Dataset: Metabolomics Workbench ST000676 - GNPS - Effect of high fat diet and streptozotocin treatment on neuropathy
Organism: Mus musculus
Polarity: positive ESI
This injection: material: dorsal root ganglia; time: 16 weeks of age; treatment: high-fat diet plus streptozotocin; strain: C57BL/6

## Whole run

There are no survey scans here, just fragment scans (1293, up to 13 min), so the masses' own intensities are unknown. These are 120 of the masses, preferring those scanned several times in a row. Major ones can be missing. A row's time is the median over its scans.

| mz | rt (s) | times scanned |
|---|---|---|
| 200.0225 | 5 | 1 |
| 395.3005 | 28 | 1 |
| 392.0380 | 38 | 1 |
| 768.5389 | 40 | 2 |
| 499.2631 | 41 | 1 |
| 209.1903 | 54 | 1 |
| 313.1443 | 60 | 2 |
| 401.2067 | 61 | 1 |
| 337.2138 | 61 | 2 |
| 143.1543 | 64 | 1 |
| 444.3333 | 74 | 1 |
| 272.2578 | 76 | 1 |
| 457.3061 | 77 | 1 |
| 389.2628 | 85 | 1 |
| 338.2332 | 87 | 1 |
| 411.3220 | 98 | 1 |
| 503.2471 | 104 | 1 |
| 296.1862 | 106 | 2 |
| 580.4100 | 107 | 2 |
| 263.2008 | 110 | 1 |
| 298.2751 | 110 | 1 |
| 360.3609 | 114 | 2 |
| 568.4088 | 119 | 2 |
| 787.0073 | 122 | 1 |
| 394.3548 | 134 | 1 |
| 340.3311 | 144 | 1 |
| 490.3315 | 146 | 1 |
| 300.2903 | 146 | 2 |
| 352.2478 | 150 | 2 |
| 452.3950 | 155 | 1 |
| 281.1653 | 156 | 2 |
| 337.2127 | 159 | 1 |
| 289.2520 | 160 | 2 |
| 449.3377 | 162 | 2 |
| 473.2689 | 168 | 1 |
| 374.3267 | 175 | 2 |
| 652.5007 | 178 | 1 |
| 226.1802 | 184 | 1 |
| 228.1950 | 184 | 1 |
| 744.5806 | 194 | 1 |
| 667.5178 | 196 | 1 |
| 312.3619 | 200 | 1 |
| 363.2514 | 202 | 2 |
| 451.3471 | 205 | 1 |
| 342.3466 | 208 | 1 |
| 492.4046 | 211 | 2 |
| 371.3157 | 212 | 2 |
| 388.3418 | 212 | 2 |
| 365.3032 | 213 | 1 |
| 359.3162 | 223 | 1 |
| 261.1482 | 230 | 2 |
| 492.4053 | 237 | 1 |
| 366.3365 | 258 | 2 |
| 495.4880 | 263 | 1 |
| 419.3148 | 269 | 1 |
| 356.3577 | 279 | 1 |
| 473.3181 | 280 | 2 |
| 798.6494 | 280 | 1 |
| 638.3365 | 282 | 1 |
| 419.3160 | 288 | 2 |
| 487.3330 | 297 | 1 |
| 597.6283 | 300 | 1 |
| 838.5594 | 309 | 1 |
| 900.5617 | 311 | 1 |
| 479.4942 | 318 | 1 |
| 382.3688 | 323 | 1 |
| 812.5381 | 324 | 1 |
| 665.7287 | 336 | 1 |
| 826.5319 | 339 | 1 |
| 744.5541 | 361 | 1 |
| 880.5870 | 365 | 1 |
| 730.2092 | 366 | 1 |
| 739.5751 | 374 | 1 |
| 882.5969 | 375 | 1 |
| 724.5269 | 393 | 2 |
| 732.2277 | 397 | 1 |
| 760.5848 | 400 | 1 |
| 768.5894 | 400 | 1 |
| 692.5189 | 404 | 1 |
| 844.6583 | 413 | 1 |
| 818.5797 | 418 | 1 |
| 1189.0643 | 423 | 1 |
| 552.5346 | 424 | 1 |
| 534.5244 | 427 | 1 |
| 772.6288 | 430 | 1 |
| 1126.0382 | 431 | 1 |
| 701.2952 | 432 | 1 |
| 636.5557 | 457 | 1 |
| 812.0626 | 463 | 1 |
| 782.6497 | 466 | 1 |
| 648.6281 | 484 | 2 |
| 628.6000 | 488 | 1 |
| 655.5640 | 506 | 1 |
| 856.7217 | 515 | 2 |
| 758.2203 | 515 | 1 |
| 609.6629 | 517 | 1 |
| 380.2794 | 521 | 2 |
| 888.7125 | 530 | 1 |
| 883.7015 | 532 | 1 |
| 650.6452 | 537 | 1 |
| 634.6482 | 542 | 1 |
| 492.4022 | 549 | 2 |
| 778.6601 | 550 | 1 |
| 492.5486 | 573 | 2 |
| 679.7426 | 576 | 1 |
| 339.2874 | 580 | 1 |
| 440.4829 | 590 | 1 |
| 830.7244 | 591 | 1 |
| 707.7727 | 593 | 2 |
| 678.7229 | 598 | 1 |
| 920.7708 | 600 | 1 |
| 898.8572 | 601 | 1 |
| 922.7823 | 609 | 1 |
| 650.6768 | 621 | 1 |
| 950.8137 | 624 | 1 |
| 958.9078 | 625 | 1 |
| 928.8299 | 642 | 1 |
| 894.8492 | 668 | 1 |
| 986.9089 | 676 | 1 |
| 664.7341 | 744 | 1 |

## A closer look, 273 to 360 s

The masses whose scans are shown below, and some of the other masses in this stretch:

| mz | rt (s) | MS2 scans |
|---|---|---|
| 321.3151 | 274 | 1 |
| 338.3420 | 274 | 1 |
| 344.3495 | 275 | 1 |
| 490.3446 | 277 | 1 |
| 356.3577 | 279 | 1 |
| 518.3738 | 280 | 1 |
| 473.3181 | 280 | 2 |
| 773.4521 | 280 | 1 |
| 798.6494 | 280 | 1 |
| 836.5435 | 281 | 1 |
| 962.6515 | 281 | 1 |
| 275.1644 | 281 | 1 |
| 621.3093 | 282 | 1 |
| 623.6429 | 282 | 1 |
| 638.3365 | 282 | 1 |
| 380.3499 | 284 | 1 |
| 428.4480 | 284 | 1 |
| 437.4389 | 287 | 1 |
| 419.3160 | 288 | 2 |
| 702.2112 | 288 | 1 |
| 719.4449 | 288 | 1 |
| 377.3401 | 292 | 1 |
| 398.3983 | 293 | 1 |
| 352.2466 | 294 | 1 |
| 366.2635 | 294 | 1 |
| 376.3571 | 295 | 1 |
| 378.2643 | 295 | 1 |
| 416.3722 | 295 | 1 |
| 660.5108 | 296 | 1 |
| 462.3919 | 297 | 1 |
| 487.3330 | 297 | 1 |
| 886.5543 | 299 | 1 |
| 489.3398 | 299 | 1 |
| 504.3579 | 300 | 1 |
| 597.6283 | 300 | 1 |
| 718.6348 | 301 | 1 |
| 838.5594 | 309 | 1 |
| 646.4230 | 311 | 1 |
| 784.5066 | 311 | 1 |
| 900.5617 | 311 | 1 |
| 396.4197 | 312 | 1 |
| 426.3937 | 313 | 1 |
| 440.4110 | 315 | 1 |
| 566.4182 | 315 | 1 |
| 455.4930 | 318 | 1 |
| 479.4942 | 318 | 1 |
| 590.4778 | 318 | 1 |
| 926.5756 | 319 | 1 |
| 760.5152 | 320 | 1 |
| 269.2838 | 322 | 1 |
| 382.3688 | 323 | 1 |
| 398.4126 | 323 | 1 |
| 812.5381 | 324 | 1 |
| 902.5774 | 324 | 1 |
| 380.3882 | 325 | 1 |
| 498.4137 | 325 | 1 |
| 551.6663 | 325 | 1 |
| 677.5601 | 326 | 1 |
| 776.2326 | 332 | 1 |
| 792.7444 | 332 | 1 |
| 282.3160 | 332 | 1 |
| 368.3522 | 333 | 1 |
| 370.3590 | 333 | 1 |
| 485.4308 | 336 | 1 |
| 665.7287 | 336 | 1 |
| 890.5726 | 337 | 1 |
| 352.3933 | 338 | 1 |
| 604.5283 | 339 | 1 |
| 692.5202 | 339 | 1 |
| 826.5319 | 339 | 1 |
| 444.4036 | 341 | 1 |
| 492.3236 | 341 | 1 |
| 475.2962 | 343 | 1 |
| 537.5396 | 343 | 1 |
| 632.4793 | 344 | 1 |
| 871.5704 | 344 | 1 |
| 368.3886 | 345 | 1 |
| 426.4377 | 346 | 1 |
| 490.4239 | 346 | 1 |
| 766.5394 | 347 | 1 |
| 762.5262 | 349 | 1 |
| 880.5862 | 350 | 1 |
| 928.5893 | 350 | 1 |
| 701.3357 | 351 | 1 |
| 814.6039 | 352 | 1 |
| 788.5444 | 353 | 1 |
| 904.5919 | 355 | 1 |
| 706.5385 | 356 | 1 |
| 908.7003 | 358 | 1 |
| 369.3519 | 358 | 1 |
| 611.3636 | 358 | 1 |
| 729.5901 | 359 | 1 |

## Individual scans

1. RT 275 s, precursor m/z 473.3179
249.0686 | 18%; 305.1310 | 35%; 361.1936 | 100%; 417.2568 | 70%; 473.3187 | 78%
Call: Best ion formula, uncertain: C29H46O3P+. Confidence 0.72. Likely class: Benzene and substituted derivatives.
Assigned peaks: 249.0686: C13H14O3P+; 305.1310: C17H22O3P+; 361.1936: C21H30O3P+; 417.2568: C25H38O3P+ (C4H8 lost); 473.3187: precursor

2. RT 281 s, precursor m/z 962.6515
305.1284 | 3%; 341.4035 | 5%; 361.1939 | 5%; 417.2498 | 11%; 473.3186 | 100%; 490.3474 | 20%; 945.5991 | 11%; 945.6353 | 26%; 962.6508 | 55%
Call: Best ion formula, uncertain: C58H94NO6P2+. This ion alone may not settle the call. Confidence 0.68.

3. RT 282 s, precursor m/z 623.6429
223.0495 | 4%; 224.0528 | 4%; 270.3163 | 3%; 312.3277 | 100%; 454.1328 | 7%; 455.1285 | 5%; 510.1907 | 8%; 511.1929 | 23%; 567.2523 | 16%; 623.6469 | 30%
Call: Best ion formula, uncertain: C40H83N2O2+. Confidence 0.70.
Assigned peaks: 312.3277: C20H42NO+; 623.6469: precursor

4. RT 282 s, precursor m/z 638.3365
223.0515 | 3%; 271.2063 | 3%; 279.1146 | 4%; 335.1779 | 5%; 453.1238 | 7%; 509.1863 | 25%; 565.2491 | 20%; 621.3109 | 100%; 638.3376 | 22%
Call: Best ion formula, uncertain: C33H54NO7P2+. Confidence 0.59.
Assigned peaks: 453.1238: C21H27O7P2+; 509.1863: C25H35O7P2+; 565.2491: C29H43O7P2+ (C4H11N lost); 621.3109: C33H51O7P2+ (NH3 lost); 638.3376: precursor
Candidates for C33H50O7P2 [M+NH4]+, with the chance of each: CC(C)(C)c1ccc(OP2OCC3(CO2)COP(=O)(Oc2ccc(C(C)(C)C)cc2C(C)(C)C)OC3)c(C(C)(C)C)c1, p=39%; something else, p=61%

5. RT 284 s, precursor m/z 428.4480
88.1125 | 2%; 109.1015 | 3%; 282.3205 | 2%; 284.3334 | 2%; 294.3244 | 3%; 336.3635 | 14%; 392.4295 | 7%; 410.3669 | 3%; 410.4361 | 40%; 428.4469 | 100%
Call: Likely formula C27H57NO2 ([M+H]+, ion C27H58NO2+). Confidence 0.74.
Assigned peaks: 88.1125: C5H14N+; 109.1015: C8H13+; 410.4361: C27H56NO+ (H2O lost); 428.4469: precursor

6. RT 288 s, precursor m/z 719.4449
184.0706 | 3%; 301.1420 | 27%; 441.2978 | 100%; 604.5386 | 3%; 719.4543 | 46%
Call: Ranked ion formulas (unconfirmed): C37H64N2NaO10+ 0.18.

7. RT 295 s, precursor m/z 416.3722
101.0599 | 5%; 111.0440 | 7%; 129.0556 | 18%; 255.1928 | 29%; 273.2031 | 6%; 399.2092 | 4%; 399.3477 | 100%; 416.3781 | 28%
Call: Precursor loses NH3 to 399.3477. Ranked ion formulas (unconfirmed): C24H50NO4+ 0.92. If right, neutral C24H46O4, [M+NH4]+. Assuming C24H50NO4+: assigned product ions: 399.3477 C24H47O4+, 129.0556 C6H9O3+, 111.0440 C6H7O2+, 101.0599 C5H9O2+.

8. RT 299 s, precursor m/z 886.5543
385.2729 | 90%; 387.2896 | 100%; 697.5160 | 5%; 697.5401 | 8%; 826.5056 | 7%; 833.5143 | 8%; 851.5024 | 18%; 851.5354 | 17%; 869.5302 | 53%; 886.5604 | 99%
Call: Likely formula C50H77O10P ([M+NH4]+, ion C50H81NO10P+). Confidence 0.96. Likely class: Glycerophospholipids.
Assigned peaks: 387.2896: C25H39O3+; 826.5056: C47H73NO9P+ (C3H8O lost); 833.5143: C50H74O8P+ (2 H2O + NH3 lost); 869.5302: C50H78O10P+ (NH3 lost); 886.5604: precursor

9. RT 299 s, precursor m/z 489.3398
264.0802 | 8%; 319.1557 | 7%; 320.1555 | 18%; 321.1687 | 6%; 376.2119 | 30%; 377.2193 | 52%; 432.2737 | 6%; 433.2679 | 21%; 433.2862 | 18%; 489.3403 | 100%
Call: Composition C30H48O3P+; not identified further. The selected precursor is its M+2 isotope peak.

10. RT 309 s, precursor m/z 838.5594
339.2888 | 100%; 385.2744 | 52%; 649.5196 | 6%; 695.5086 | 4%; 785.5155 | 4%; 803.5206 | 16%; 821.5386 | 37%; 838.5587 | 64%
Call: Best ion formula, uncertain: C46H81NO10P+.
Assigned peaks: 339.2888: C21H39O3+; 385.2744: C25H37O3+; 785.5155: C46H74O8P+ (2 H2O + NH3 lost); 803.5206: C46H76O9P+ (H2O + NH3 lost); 838.5587: precursor

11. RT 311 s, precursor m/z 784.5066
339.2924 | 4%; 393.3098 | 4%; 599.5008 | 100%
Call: Best ion formula, uncertain: C42H75NO10P+. Confidence 0.87. Likely class: Glycerophospholipids.
Assigned peaks: 599.5008: C39H67O4+

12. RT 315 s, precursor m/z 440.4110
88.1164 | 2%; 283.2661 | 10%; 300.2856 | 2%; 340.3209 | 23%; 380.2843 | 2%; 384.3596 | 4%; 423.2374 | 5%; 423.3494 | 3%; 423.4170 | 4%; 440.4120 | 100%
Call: Best ion formula, uncertain: C27H54NO3+. A better scan would help confirm this. Confidence 0.77.
Assigned peaks: 340.3209: C21H42NO2+; 440.4120: precursor

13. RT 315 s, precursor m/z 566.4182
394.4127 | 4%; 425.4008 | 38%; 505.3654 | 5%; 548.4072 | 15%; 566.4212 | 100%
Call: [M+H]+ of LPE 24:0, C29H60NO7P (rule-based lipid annotation). The spectrum gives chain length, not branching or attachment site.
Assigned peaks: 425.4008: C27H53O3+; 505.3654: C27H54O6P+ (C2H7NO lost); 548.4072: C29H59NO6P+ (H2O lost); 566.4212: precursor

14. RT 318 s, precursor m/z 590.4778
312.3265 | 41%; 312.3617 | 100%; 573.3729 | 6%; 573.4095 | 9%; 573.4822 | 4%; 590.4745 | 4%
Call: Ranked ion formulas (unconfirmed): C36H64NO5+ 0.67. Assuming C36H64NO5+: assigned product ions: 312.3617 C21H46N+, 312.3265 C20H42NO+.

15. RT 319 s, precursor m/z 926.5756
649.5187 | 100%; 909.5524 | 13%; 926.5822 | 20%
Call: phosphatidylinositol; PI 40:7; C49H81O13P; [M+NH4]+. Sum composition; the individual chains are not resolved.
Assigned peaks: 909.5524: C49H82O13P+ (NH3 lost); 926.5822: precursor

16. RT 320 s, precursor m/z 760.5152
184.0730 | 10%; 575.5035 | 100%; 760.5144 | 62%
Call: Fragments are those of a phosphatidylserine. Mass fits PS 34:2, C40H74NO10P, as [M+H]+. Only the total of carbons and double bonds is known.
Assigned peaks: 575.5035: C37H67O4+; 760.5144: precursor

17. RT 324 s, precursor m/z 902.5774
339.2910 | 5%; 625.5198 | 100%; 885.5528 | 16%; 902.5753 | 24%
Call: Likely formula C47H81O13P ([M+NH4]+, ion C47H85NO13P+). Confidence 1.00. Likely class: Glycerophospholipids.
Assigned peaks: 339.2910: C21H39O3+; 885.5528: C47H82O13P+ (NH3 lost); 902.5753: precursor

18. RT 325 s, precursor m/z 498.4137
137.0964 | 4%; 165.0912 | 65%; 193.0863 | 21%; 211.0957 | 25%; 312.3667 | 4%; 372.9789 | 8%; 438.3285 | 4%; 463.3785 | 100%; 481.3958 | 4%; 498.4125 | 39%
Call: Likely formula C29H52O5 ([M+NH4]+, ion C29H56NO5+). Confidence 0.97.
Assigned peaks: 137.0964: C9H13O+; 165.0912: C10H13O2+; 193.0863: C11H13O3+; 211.0957: C11H15O4+; 463.3785: C29H51O4+ (H2O + NH3 lost); 498.4125: precursor

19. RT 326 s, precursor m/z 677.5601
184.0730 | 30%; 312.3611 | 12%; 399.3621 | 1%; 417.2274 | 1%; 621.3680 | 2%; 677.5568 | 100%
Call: Lipid: SM 32:0;O2 (C37H77N2O6P, [M+H]+).
Assigned peaks: 184.0730: C5H15NO4P+; 312.3611: C21H46N+; 677.5568: precursor

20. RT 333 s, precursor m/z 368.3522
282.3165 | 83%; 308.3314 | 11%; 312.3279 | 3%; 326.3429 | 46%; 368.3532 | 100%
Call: Composition C23H46NO2+; not identified further. Confidence 0.98.
Assigned peaks: 282.3165: C19H40N+ (C4H6O2 lost); 308.3314: C21H42N+ (C2H4O2 lost); 326.3429: C21H44NO+ (C2H2O lost); 368.3532: precursor

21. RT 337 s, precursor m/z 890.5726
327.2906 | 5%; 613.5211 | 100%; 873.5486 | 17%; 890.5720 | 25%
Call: Likely formula C46H81O13P ([M+NH4]+, ion C46H85NO13P+). Confidence 0.99. Likely class: Glycerophospholipids.
Assigned peaks: 327.2906: C20H39O3+; 613.5211: C40H69O4+; 873.5486: C46H82O13P+ (NH3 lost); 890.5720: precursor

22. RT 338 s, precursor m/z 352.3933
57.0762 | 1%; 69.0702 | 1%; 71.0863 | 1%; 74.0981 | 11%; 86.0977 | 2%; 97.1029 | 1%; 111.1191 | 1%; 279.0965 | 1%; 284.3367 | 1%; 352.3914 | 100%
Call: By mass alone: 71.0863 C5H11+, 69.0702 C5H9+.

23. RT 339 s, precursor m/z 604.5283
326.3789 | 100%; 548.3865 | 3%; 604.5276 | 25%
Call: Ranked ion formulas (unconfirmed): C38H70NO4+ 0.44.

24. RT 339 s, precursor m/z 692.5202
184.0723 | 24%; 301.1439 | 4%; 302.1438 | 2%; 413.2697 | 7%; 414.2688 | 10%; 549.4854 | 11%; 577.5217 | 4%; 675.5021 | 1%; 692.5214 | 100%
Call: Fragments are those of a phosphatidylcholine. Mass fits PC 29:0, C37H74NO8P, as [M+H]+.
Assigned peaks: 301.1439: C18H21O4+; 549.4854: C35H65O4+; 692.5214: precursor

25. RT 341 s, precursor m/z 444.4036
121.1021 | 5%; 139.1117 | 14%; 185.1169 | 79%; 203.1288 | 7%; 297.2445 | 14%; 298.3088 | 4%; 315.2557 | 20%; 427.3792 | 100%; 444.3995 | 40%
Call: Likely formula C26H50O4 ([M+NH4]+, ion C26H54NO4+). Confidence 1.00. Likely class: Fatty Acyls.
Assigned peaks: 121.1021: C9H13+; 139.1117: C9H15O+; 185.1169: C10H17O3+; 203.1288: C10H19O4+; 427.3792: C26H51O4+ (NH3 lost)

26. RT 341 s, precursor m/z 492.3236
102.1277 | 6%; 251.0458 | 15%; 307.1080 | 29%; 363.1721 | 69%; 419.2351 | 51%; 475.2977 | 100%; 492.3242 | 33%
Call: Likely formula C28H43O4P ([M+NH4]+, ion C28H47NO4P+). Confidence 0.94. Likely class: Organic phosphoric acids and derivatives.
Assigned peaks: 251.0458: C12H12O4P+; 307.1080: C16H20O4P+; 363.1721: C20H28O4P+; 419.2351: C24H36O4P+ (C4H11N lost); 475.2977: C28H44O4P+ (NH3 lost); 492.3242: precursor
Candidates for C28H43O4P [M+NH4]+, with the chance of each: bis(2,4-ditert-butylphenyl) hydrogen phosphate, CC(C)(C)c1ccc(OP(=O)(O)Oc2ccc(C(C)(C)C)cc2C(C)(C)C)c(C(C)(C)C)c1, p=63%; something else, p=37%

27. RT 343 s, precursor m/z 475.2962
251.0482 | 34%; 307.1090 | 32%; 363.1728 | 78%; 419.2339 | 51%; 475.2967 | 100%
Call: Comes out with scan 26, and together they fit one molecule, C28H43O4P, as [M+NH4]+ there and [M+H]+ here. [M+H]+ of C28H43O4P; best candidate, uncertain: bis(2,4-ditert-butylphenyl) hydrogen phosphate, CC(C)(C)c1ccc(OP(=O)(O)Oc2ccc(C(C)(C)C)cc2C(C)(C)C)c(C(C)(C)C)c1. Confidence 0.59. Likely class: Organic phosphoric acids and derivatives.
Assigned peaks: 307.1090: C16H20O4P+; 363.1728: C20H28O4P+; 419.2339: C24H36O4P+ (C4H8 lost); 475.2967: precursor
Candidates for C28H43O4P [M+H]+, with the chance of each: bis(2,4-ditert-butylphenyl) hydrogen phosphate, CC(C)(C)c1ccc(OP(=O)(O)Oc2ccc(C(C)(C)C)cc2C(C)(C)C)c(C(C)(C)C)c1, p=59%; something else, p=41%

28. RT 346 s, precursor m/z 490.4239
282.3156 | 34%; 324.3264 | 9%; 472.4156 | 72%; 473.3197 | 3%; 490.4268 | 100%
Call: Composition C31H56NO3+; not identified further. Confidence 0.98.
Assigned peaks: 282.3156: C19H40N+; 324.3264: C21H42NO+; 472.4156: C31H54NO2+ (H2O lost); 490.4268: precursor

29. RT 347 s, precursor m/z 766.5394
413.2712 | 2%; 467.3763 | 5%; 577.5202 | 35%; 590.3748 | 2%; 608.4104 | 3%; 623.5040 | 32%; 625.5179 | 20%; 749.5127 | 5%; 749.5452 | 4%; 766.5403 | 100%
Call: Fragments are those of a phosphatidylethanolamine. Mass fits PE 38:5, C43H76NO8P, as [M+H]+. Only the total of carbons and double bonds is known.
Assigned peaks: 577.5202: C37H69O4+; 608.4104: C34H59NO6P+; 749.5127: C43H74O8P+ (NH3 lost); 766.5403: precursor

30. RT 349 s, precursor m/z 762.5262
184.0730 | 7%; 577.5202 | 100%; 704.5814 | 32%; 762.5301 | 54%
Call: Level 3: PS 34:1 | C40H76NO10P | [M+H]+.
Assigned peaks: 577.5202: C37H69O4+; 762.5301: precursor

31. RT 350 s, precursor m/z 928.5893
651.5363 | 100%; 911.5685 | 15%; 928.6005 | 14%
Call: [M+NH4]+ of PI 40:6, C49H83O13P (rule-based lipid annotation). Sum composition; the individual chains are not resolved.
Assigned peaks: 911.5685: C49H84O13P+ (NH3 lost); 928.6005: precursor

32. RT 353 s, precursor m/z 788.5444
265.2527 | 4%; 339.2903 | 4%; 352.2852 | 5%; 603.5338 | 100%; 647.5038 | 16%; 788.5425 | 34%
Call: Fragments are those of a phosphatidylserine. Mass fits PS 36:2, C42H78NO10P, as [M+H]+. Sum composition; the individual chains are not resolved.
Assigned peaks: 339.2903: C21H39O3+; 352.2852: C21H38NO3+; 603.5338: C39H71O4+; 788.5425: precursor

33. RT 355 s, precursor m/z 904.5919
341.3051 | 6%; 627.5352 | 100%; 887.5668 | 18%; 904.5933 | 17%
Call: Likely formula C47H83O13P ([M+NH4]+, ion C47H87NO13P+). Confidence 0.99. Likely class: Glycerophospholipids.
Assigned peaks: 341.3051: C21H41O3+; 627.5352: C41H71O4+; 887.5668: C47H84O13P+ (NH3 lost); 904.5933: precursor

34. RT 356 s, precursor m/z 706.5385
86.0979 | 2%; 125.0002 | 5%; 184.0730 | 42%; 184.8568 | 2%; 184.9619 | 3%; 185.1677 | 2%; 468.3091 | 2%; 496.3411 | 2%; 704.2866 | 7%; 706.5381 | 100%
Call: phosphatidylcholine; PC 30:0; C38H76NO8P; [M+H]+. Sum composition; the individual chains are not resolved.
Assigned peaks: 125.0002: C2H6O4P+; 184.0730: C5H15NO4P+; 468.3091: C22H47NO7P+; 496.3411: C24H51NO7P+; 706.5381: precursor

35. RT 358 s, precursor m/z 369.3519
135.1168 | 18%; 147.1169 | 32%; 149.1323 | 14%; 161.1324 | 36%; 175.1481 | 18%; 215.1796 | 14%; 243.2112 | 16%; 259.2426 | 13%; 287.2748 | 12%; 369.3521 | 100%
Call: Composition C27H45+; not identified further. Confidence 1.00. Likely class: Steroids and steroid derivatives.
Assigned peaks: 135.1168: C10H15+; 147.1169: C11H15+; 149.1323: C11H17+; 161.1324: C12H17+; 175.1481: C13H19+; 215.1796: C16H23+; 243.2112: C18H27+; 259.2426: C19H31+; 287.2748: C21H35+ (C6H10 lost); 369.3521: precursor

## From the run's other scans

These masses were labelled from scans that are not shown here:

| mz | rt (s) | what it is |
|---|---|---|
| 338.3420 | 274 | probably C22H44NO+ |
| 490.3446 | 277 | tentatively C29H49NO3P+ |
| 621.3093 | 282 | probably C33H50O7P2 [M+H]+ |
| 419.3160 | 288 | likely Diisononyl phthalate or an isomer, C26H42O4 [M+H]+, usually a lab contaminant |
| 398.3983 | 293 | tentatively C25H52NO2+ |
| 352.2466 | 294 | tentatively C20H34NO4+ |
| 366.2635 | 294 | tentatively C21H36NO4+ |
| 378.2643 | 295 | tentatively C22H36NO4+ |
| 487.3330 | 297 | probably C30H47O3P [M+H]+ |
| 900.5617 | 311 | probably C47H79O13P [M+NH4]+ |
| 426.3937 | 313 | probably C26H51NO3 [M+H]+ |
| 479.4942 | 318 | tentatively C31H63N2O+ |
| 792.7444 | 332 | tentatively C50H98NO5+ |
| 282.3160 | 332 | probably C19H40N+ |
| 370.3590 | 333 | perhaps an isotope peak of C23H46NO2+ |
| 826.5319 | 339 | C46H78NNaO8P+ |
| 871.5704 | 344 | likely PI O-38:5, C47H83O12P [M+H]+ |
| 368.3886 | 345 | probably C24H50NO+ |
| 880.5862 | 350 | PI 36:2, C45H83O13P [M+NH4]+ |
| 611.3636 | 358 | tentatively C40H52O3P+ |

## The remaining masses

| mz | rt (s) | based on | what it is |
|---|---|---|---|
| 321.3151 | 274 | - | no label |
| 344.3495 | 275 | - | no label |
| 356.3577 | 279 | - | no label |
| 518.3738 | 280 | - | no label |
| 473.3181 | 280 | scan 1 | tentatively C29H46O3P+ |
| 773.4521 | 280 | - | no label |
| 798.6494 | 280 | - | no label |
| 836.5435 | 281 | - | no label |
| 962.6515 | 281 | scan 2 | tentatively C58H94NO6P2+ |
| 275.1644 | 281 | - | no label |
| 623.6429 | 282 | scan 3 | tentatively C40H83N2O2+ |
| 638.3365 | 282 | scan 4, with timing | probably [M+NH4]+ of the molecule that gives 621.3093 (C33H50O7P2) |
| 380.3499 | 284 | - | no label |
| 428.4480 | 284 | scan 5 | probably C27H57NO2 [M+H]+ |
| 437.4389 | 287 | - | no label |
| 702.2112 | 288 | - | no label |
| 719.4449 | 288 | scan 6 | no label |
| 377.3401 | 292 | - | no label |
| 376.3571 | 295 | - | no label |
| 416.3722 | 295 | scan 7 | no label |
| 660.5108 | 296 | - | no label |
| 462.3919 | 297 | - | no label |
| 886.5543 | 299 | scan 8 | probably C50H77O10P [M+NH4]+ |
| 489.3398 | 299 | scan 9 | perhaps an isotope peak of C30H48O3P+ |
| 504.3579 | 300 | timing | probably [M+NH4]+ of the molecule that gives 487.3330 (C30H47O3P) |
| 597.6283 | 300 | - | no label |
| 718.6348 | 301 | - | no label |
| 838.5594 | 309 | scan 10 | tentatively C46H81NO10P+ |
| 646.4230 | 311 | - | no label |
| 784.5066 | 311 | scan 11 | tentatively C42H75NO10P+ |
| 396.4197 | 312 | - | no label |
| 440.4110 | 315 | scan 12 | tentatively C27H54NO3+ |
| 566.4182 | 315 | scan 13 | LPE 24:0, C29H60NO7P [M+H]+ |
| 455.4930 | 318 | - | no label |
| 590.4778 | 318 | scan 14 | no label |
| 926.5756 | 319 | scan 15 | PI 40:7, C49H81O13P [M+NH4]+ |
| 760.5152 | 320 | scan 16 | PS 34:2, C40H74NO10P [M+H]+ |
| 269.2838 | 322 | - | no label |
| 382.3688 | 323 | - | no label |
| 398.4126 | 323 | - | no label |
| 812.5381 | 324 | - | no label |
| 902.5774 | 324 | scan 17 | probably C47H81O13P [M+NH4]+ |
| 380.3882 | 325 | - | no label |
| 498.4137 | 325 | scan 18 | probably C29H52O5 [M+NH4]+ |
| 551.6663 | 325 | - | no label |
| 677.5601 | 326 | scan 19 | SM 32:0;O2, C37H77N2O6P [M+H]+ |
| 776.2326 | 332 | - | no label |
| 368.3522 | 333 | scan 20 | C23H46NO2+ |
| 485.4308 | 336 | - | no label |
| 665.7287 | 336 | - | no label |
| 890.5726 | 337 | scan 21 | probably C46H81O13P [M+NH4]+ |
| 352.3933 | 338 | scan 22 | no label |
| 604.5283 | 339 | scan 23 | no label |
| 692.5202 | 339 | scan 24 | PC 29:0, C37H74NO8P [M+H]+ |
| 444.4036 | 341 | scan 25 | probably C26H50O4 [M+NH4]+ |
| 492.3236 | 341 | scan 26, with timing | probably [M+NH4]+ of the molecule that gives 475.2962 (C28H43O4P), usually a lab contaminant |
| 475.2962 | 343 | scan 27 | tentatively bis(2,4-ditert-butylphenyl) hydrogen phosphate, C28H43O4P [M+H]+, usually a lab contaminant |
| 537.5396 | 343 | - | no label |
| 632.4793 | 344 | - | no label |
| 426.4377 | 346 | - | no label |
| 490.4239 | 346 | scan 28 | C31H56NO3+ |
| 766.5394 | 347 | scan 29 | PE 38:5, C43H76NO8P [M+H]+ |
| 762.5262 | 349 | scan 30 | PS 34:1, C40H76NO10P [M+H]+ |
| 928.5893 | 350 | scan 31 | PI 40:6, C49H83O13P [M+NH4]+ |
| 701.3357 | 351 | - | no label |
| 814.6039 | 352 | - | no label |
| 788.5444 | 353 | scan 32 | PS 36:2, C42H78NO10P [M+H]+ |
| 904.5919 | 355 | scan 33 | probably C47H83O13P [M+NH4]+ |
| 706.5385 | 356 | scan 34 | PC 30:0, C38H76NO8P [M+H]+ |
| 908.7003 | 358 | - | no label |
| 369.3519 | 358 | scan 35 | C27H45+ |
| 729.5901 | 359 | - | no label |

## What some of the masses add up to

- At 282 s, 2 masses probably come from one molecule, C33H50O7P2: 621.3093 [M+H]+ and 638.3365 [M+NH4]+.
- At 297 s, 2 masses probably come from one molecule, C30H47O3P: 487.3330 [M+H]+ and 504.3579 [M+NH4]+.
- At 343 s, 2 masses probably come from one molecule, tentatively bis(2,4-ditert-butylphenyl) hydrogen phosphate (C28H43O4P), usually a lab contaminant: 475.2962 [M+H]+ and 492.3236 [M+NH4]+.